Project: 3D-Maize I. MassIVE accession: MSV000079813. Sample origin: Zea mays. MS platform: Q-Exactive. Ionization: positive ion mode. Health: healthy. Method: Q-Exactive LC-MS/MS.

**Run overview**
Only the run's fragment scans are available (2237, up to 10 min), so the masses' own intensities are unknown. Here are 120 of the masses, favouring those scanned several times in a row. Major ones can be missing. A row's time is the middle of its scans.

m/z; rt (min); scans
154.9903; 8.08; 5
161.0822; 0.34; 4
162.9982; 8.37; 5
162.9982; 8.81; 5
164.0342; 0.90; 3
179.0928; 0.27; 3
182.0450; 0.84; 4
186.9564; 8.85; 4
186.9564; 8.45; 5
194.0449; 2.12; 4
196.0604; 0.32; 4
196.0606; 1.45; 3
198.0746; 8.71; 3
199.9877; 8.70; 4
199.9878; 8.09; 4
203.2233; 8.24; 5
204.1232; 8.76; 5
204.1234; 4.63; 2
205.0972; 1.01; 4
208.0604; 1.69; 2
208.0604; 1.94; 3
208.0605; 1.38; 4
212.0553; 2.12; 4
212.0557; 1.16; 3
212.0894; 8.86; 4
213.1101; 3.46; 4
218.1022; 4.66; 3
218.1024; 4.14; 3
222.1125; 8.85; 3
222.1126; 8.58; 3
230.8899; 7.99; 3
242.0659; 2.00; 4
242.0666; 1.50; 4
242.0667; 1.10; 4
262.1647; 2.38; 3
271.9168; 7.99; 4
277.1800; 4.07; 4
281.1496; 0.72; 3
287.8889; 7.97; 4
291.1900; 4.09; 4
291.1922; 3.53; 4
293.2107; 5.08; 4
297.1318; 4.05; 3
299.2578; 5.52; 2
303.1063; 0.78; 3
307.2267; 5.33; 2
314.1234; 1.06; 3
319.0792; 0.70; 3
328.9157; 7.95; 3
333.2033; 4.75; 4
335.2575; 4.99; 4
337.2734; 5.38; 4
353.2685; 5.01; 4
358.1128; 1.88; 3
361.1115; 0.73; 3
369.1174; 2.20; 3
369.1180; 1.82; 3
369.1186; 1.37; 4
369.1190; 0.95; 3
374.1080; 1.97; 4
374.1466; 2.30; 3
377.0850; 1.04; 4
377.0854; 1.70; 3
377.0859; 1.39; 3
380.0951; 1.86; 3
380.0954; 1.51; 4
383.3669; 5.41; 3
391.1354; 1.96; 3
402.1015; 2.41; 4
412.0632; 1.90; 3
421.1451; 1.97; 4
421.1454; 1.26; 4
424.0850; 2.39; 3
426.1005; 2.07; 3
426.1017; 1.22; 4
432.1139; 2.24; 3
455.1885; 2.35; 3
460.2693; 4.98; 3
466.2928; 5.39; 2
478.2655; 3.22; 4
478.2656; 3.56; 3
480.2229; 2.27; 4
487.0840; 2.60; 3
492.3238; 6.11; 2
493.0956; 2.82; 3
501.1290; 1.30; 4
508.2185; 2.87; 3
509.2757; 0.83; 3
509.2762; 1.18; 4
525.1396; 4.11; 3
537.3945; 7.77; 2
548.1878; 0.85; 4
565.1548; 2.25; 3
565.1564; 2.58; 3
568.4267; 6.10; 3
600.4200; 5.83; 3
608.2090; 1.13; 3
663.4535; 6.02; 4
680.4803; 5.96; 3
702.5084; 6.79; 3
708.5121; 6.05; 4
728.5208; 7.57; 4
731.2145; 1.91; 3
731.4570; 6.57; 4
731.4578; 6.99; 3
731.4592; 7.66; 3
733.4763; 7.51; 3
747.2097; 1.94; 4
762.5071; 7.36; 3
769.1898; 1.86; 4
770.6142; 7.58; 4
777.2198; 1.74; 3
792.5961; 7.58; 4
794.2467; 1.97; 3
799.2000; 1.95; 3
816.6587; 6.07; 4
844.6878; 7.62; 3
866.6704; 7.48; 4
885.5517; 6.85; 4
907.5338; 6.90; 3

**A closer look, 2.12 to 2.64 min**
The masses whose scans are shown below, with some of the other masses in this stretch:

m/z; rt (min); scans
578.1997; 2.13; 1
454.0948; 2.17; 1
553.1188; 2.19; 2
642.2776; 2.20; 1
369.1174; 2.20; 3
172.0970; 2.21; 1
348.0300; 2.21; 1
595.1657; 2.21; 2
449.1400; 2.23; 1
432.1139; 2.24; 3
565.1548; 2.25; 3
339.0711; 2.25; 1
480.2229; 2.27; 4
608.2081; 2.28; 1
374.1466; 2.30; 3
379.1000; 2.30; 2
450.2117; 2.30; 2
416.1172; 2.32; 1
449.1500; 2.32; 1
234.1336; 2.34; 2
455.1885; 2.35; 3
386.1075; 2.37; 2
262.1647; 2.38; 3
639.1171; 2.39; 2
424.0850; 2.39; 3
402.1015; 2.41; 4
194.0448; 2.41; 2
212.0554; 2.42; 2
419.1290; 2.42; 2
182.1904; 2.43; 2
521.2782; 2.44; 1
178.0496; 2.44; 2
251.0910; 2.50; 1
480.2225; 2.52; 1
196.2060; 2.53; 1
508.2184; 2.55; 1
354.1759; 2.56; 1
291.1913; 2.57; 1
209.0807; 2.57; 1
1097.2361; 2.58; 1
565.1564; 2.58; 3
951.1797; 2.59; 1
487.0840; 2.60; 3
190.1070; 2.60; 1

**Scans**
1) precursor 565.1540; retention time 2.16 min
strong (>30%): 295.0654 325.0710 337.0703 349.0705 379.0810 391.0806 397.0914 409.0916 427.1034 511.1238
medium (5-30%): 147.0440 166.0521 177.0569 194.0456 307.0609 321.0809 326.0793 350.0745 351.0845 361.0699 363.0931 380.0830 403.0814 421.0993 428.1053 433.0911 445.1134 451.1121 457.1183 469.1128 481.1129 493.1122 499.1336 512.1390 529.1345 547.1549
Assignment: Formula C26H28O14, ion [M+H]+. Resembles Isoschaftoside (O=c1cc(-c2ccc(O)cc2)oc2c(C3OC(CO)C(O)C(O)C3O)c(O)c(C3OCC(O)C(O)C3O)c(O)c12) but not peak for peak; possibly an isomer.
Assigned peaks:
  295.0654 C10H15O10+
  307.0609 C18H11O5+
  321.0809 C12H17O10+
  325.0710 C18H13O6+
  337.0703 C19H13O6+
  397.0914 C21H17O8+ loss of C5H12O6
  403.0814 C23H15O7+
  427.1034 C22H19O9+ loss of C4H10O5
  433.0911 C24H17O8+
  469.1128 C24H21O10+
  481.1129 C25H21O10+
  493.1122 C26H21O10+
  511.1238 C26H23O11+ loss of 3 H2O
  529.1345 C26H25O12+ loss of 2 H2O

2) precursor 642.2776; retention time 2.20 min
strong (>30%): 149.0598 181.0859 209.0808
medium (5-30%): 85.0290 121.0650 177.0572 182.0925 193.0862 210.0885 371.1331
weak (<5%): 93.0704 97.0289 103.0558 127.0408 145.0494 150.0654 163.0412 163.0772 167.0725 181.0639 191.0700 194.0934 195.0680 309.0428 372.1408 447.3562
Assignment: Ion C30H44NO14+, likely [M+NH4]+ of C30H40O14; structure open.
Assigned peaks:
  85.0290 C4H5O2+
  97.0289 C5H5O2+
  121.0650 C8H9O+
  149.0598 C9H9O2+
  181.0859 C10H13O3+
  193.0862 C11H13O3+
  209.0808 C11H13O4+
  210.0885 C11H14O4+•
  371.1331 C17H23O9+

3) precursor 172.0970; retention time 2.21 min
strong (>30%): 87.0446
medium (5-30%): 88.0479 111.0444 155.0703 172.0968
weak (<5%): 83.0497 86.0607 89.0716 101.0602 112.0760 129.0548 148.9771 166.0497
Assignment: The ion is C8H14NO3+.
Assigned peaks:
  87.0446 C4H7O2+ loss of C4H7NO
  111.0444 C6H7O2+ loss of C2H7NO
  155.0703 C8H11O3+ loss of NH3
  172.0968 precursor

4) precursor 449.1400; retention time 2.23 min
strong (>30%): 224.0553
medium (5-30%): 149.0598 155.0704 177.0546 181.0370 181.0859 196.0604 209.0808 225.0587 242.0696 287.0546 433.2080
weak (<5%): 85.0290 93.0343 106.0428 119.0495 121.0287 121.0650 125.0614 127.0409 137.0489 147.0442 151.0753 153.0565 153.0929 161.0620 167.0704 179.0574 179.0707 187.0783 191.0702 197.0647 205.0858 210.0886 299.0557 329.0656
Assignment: Ion C17H25N2O12+, likely [M+NH4]+ of C17H21NO12; structure open.
Assigned peaks:
  119.0495 C8H7O+
  121.0287 C7H5O2+
  149.0598 C9H9O2+
  151.0753 C9H11O2+
  155.0704 C8H11O3+
  177.0546 C10H9O3+
  181.0859 C10H13O3+
  196.0604 C9H10NO4+
  205.0858 C12H13O3+
  209.0808 C11H13O4+
  224.0553 C10H10NO5+
  287.0546 C15H11O6+

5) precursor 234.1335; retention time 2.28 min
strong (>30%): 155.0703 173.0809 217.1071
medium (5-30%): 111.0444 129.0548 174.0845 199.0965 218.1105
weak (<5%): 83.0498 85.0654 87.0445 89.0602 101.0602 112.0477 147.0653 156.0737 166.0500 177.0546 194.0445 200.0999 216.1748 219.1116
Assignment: The ion is C10H20NO5+.
Assigned peaks:
  89.0602 C4H9O2+ loss of C6H11NO3
  111.0444 C6H7O2+
  129.0548 C6H9O3+ loss of C4H11NO2
  155.0703 C8H11O3+
  173.0809 C8H13O4+ loss of C2H7NO
  199.0965 C10H15O4+ loss of H2O + NH3
  217.1071 C10H17O5+ loss of NH3

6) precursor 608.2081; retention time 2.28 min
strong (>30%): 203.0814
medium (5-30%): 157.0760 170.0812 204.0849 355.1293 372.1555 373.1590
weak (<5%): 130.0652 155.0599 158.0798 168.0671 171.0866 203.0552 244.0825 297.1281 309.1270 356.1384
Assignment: By mass alone: 157.0760 C10H9N2+. Candidate ion formulas, none certain: C23H40NNaO14P+, score 0.17.

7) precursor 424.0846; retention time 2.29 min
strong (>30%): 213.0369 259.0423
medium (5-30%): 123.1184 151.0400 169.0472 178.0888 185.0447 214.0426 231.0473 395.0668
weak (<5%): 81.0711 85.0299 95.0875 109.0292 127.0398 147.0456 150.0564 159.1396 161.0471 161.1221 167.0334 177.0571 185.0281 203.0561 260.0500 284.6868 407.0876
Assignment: Ion C16H19NNaO11+, likely [M+Na]+ of C16H19NO11; structure open. Another ion of the same compound would help confirm this.
Assigned peaks:
  151.0400 C8H7O3+
  169.0472 C6H10NaO4+
  185.0447 C8H9O5+
  213.0369 C7H10NaO6+
  231.0473 C7H12NaO7+ loss of C9H7NO4
  259.0423 C8H12NaO8+ loss of C8H7NO3

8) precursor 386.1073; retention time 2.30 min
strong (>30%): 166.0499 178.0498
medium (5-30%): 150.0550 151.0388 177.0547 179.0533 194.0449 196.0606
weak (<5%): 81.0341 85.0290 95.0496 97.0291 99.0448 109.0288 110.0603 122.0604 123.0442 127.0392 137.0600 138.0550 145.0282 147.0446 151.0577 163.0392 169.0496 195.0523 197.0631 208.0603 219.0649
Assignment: Ion C16H20NO10+, likely [M+H]+ of C16H19NO10; structure open.
Assigned peaks:
  150.0550 C8H8NO2+
  151.0388 C8H7O3+
  166.0499 C8H8NO3+
  177.0547 C10H9O3+
  178.0498 C9H8NO3+
  194.0449 C9H8NO4+ loss of C7H12O6
  196.0606 C9H10NO4+ loss of C7H10O6

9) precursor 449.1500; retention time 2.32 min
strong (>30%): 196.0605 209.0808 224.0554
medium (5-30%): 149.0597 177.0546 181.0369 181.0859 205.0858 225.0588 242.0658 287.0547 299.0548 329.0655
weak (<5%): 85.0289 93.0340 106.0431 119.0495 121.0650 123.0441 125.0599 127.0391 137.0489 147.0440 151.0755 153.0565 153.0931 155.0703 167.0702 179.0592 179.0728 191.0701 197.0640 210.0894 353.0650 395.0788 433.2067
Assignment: Candidate ion formulas, none certain: C20H25N4O6S+, score 0.08.

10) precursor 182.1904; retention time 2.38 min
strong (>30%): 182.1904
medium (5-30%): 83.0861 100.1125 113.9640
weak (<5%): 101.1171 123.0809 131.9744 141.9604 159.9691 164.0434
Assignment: The ion is C12H24N+.
Assigned peaks:
  83.0861 C6H11+ loss of C6H13N
  100.1125 C6H14N+ loss of C6H10
  182.1904 precursor

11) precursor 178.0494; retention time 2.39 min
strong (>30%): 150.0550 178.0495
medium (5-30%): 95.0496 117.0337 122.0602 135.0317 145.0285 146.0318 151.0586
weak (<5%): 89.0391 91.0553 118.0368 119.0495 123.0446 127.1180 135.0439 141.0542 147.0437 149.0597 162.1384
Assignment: The ion is C9H8NO3+.
Assigned peaks:
  95.0496 C6H7O+ loss of C3HNO2
  117.0337 C8H5O+ loss of CH3NO2
  122.0602 C7H8NO+ loss of C2O2
  150.0550 C8H8NO2+ loss of CO
  178.0495 precursor

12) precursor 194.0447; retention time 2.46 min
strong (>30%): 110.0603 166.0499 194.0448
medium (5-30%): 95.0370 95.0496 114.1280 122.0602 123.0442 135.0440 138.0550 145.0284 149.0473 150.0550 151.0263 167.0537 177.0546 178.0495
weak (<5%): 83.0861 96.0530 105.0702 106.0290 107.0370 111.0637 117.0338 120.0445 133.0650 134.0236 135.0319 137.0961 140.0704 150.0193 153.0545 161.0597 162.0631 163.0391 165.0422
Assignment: The ion is C9H8NO4+.
Assigned peaks:
  95.0496 C6H7O+ loss of C3HNO3
  110.0603 C6H8NO+ loss of C3O3
  122.0602 C7H8NO+ loss of C2O3
  123.0442 C7H7O2+ loss of C2HNO2
  135.0440 C8H7O2+ loss of CHNO2
  138.0550 C7H8NO2+ loss of C2O2
  149.0473 C8H7NO2+•
  150.0550 C8H8NO2+ loss of CO2
  151.0263 C7H5NO3+•
  166.0499 C8H8NO3+ loss of CO
  194.0448 precursor

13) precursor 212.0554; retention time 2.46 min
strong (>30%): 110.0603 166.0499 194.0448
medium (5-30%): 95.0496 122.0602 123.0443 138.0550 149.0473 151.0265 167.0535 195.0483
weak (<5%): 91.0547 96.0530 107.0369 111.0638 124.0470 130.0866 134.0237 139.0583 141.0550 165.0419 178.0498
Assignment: [M+H]+ of C9H9NO5, probably DIMBOA, COc1ccc2c(c1)OC(O)C(=O)N2O.
Candidates for C9H9NO5 [M+H]+, with the chance of each:
  DIMBOA, COc1ccc2c(c1)OC(O)C(=O)N2O, p=79%
  none of these, p=21%
Assigned peaks:
  95.0496 C6H7O+ loss of C3H3NO4
  110.0603 C6H8NO+ loss of C3H2O4
  122.0602 C7H8NO+ loss of C2H2O4
  123.0443 C7H7O2+ loss of C2H3NO3
  138.0550 C7H8NO2+ loss of C2H2O3
  166.0499 C8H8NO3+ loss of CH2O2
  194.0448 C9H8NO4+ loss of H2O

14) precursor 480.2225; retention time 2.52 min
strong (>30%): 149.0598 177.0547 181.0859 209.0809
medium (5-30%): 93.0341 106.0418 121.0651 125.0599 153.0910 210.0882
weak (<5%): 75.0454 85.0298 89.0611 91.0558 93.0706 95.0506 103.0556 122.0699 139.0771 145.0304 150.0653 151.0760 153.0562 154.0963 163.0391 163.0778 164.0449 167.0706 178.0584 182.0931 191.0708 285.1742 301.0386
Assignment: Ion C24H34NO9+, likely [M+NH4]+ of C24H30O9; structure open.
Assigned peaks:
  93.0341 C6H5O+
  121.0651 C8H9O+
  125.0599 C7H9O2+
  149.0598 C9H9O2+
  153.0910 C9H13O2+
  163.0391 C9H7O3+
  177.0547 C10H9O3+
  181.0859 C10H13O3+
  209.0809 C11H13O4+
  210.0882 C11H14O4+•

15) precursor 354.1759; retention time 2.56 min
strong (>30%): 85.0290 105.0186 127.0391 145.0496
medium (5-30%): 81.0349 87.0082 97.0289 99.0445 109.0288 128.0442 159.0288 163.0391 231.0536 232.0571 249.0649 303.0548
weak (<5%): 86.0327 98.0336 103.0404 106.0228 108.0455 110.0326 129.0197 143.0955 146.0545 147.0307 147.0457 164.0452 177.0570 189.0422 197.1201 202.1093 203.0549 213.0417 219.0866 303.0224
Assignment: Ion C14H28NO9+, likely [M+NH4]+ of C14H24O9; structure open.
Candidates for C14H24O9 [M+NH4]+, with the chance of each:
  CC(C)CCOC1OC(COC(=O)CC(=O)O)C(O)C(O)C1O (in silico), p=7%
  CCCCCOC1OC(COC(=O)CC(=O)O)C(O)C(O)C1O (in silico), p=5%
  none of these, p=88%
Assigned peaks:
  85.0290 C4H5O2+
  87.0082 C3H3O3+
  97.0289 C5H5O2+
  99.0445 C5H7O2+
  105.0186 C3H5O4+
  109.0288 C6H5O2+
  127.0391 C6H7O3+
  145.0496 C6H9O4+
  159.0288 C6H7O5+
  163.0391 C9H7O3+

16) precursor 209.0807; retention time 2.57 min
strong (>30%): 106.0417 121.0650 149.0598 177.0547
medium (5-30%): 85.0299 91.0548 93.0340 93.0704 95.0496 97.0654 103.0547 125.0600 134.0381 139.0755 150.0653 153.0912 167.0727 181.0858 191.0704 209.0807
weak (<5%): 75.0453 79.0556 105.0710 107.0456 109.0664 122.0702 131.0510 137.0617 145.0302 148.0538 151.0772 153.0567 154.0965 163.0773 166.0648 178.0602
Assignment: The ion is C11H13O4+.
Assigned peaks:
  91.0548 C7H7+ loss of C4H6O4
  93.0340 C6H5O+ loss of C5H8O3
  93.0704 C7H9+ loss of C4H4O4
  95.0496 C6H7O+ loss of C5H6O3
  97.0654 C6H9O+ loss of C5H4O3
  103.0547 C8H7+ loss of C3H6O4
  106.0417 C7H6O+•
  121.0650 C8H9O+ loss of C3H4O3
  125.0600 C7H9O2+ loss of C4H4O2
  139.0755 C8H11O2+ loss of C3H2O2
  149.0598 C9H9O2+ loss of C2H4O2
  153.0912 C9H13O2+ loss of C2O2
  177.0547 C10H9O3+ loss of CH4O
  181.0858 C10H13O3+ loss of CO
  191.0704 C11H11O3+ loss of H2O
  209.0807 precursor

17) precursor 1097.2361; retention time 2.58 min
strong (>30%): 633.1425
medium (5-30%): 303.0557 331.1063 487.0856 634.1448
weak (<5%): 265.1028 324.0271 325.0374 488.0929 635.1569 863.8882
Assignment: Best ion formula, uncertain: C50H49O28+. Another ion of the same compound would help confirm this.
Assigned peaks:
  303.0557 C8H15O12+
  633.1425 C36H25O11+

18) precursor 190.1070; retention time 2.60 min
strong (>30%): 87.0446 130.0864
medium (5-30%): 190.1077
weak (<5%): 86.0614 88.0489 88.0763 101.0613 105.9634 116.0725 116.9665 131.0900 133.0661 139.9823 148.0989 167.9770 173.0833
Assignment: The ion is C8H16NO4+. Class: Carboxylic acids and derivatives.
Assigned peaks:
  87.0446 C4H7O2+ loss of C4H9NO2
  130.0864 C6H12NO2+ loss of C2H4O2
  190.1077 precursor

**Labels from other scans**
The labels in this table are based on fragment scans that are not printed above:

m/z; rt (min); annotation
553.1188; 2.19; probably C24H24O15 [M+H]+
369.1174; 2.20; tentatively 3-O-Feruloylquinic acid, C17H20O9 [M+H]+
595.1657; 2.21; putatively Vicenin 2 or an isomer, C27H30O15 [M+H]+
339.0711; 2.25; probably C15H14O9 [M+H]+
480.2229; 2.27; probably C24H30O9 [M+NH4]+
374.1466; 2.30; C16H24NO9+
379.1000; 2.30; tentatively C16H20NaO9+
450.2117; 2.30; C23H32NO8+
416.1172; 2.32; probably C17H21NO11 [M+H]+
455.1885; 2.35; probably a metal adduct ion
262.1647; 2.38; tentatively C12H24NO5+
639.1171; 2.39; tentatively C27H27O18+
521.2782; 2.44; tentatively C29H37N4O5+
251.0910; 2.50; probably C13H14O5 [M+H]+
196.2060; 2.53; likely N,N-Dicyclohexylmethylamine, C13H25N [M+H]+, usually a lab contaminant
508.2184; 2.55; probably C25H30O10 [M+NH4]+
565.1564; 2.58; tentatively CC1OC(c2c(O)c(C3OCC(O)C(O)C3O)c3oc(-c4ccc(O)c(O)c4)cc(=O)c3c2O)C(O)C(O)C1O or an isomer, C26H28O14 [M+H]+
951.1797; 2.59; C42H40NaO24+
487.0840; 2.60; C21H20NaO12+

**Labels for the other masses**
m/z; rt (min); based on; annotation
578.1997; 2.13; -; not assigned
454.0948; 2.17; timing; probably [M+Na]+ of the molecule that gives 449.1400 (C17H21NO12)
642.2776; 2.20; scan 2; probably C30H40O14 [M+NH4]+
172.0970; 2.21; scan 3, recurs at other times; C8H14NO3+ (perhaps background, or a peak's tail)
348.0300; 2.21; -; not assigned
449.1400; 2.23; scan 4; probably C17H21NO12 [M+NH4]+
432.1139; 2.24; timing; probably [M+H]+ of the molecule that gives 449.1400 (C17H21NO12)
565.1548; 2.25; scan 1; tentatively Isoschaftoside or an isomer, C26H28O14 [M+H]+
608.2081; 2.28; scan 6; not assigned
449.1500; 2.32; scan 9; not assigned
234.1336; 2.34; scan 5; C10H20NO5+
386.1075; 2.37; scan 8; probably C16H19NO10 [M+H]+
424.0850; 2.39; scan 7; probably C16H19NO11 [M+Na]+
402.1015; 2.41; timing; probably [M+H]+ of the molecule that gives 424.0850 (C16H19NO11)
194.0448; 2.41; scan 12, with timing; probably [M+H-H2O]+ of the molecule that gives 212.0554 (likely DIMBOA)
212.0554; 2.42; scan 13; likely DIMBOA, C9H9NO5 [M+H]+
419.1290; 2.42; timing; probably [M+NH4]+ of the molecule that gives 424.0850 (C16H19NO11)
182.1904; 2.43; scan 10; C12H24N+
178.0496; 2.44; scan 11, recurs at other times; C9H8NO3+ (perhaps background, or a peak's tail)
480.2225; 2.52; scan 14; probably C24H30O9 [M+NH4]+
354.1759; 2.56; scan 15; probably C14H24O9 [M+NH4]+
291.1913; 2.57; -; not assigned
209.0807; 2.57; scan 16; C11H13O4+
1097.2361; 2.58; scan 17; tentatively C50H49O28+
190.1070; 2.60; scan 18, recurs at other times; C8H16NO4+ (perhaps background, or a peak's tail)

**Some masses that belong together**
- At 2.23 min, 3 masses probably come from one molecule, C17H21NO12: 449.1400 [M+NH4]+, 432.1139 [M+H]+ and 454.0948 [M+Na]+.
- At 2.39 min, 3 masses probably come from one molecule, C16H19NO11: 424.0850 [M+Na]+, 402.1015 [M+H]+ and 419.1290 [M+NH4]+.
- At 2.42 min, 2 masses probably come from one molecule, likely DIMBOA (C9H9NO5): 212.0554 [M+H]+ and 194.0448 [M+H-H2O]+.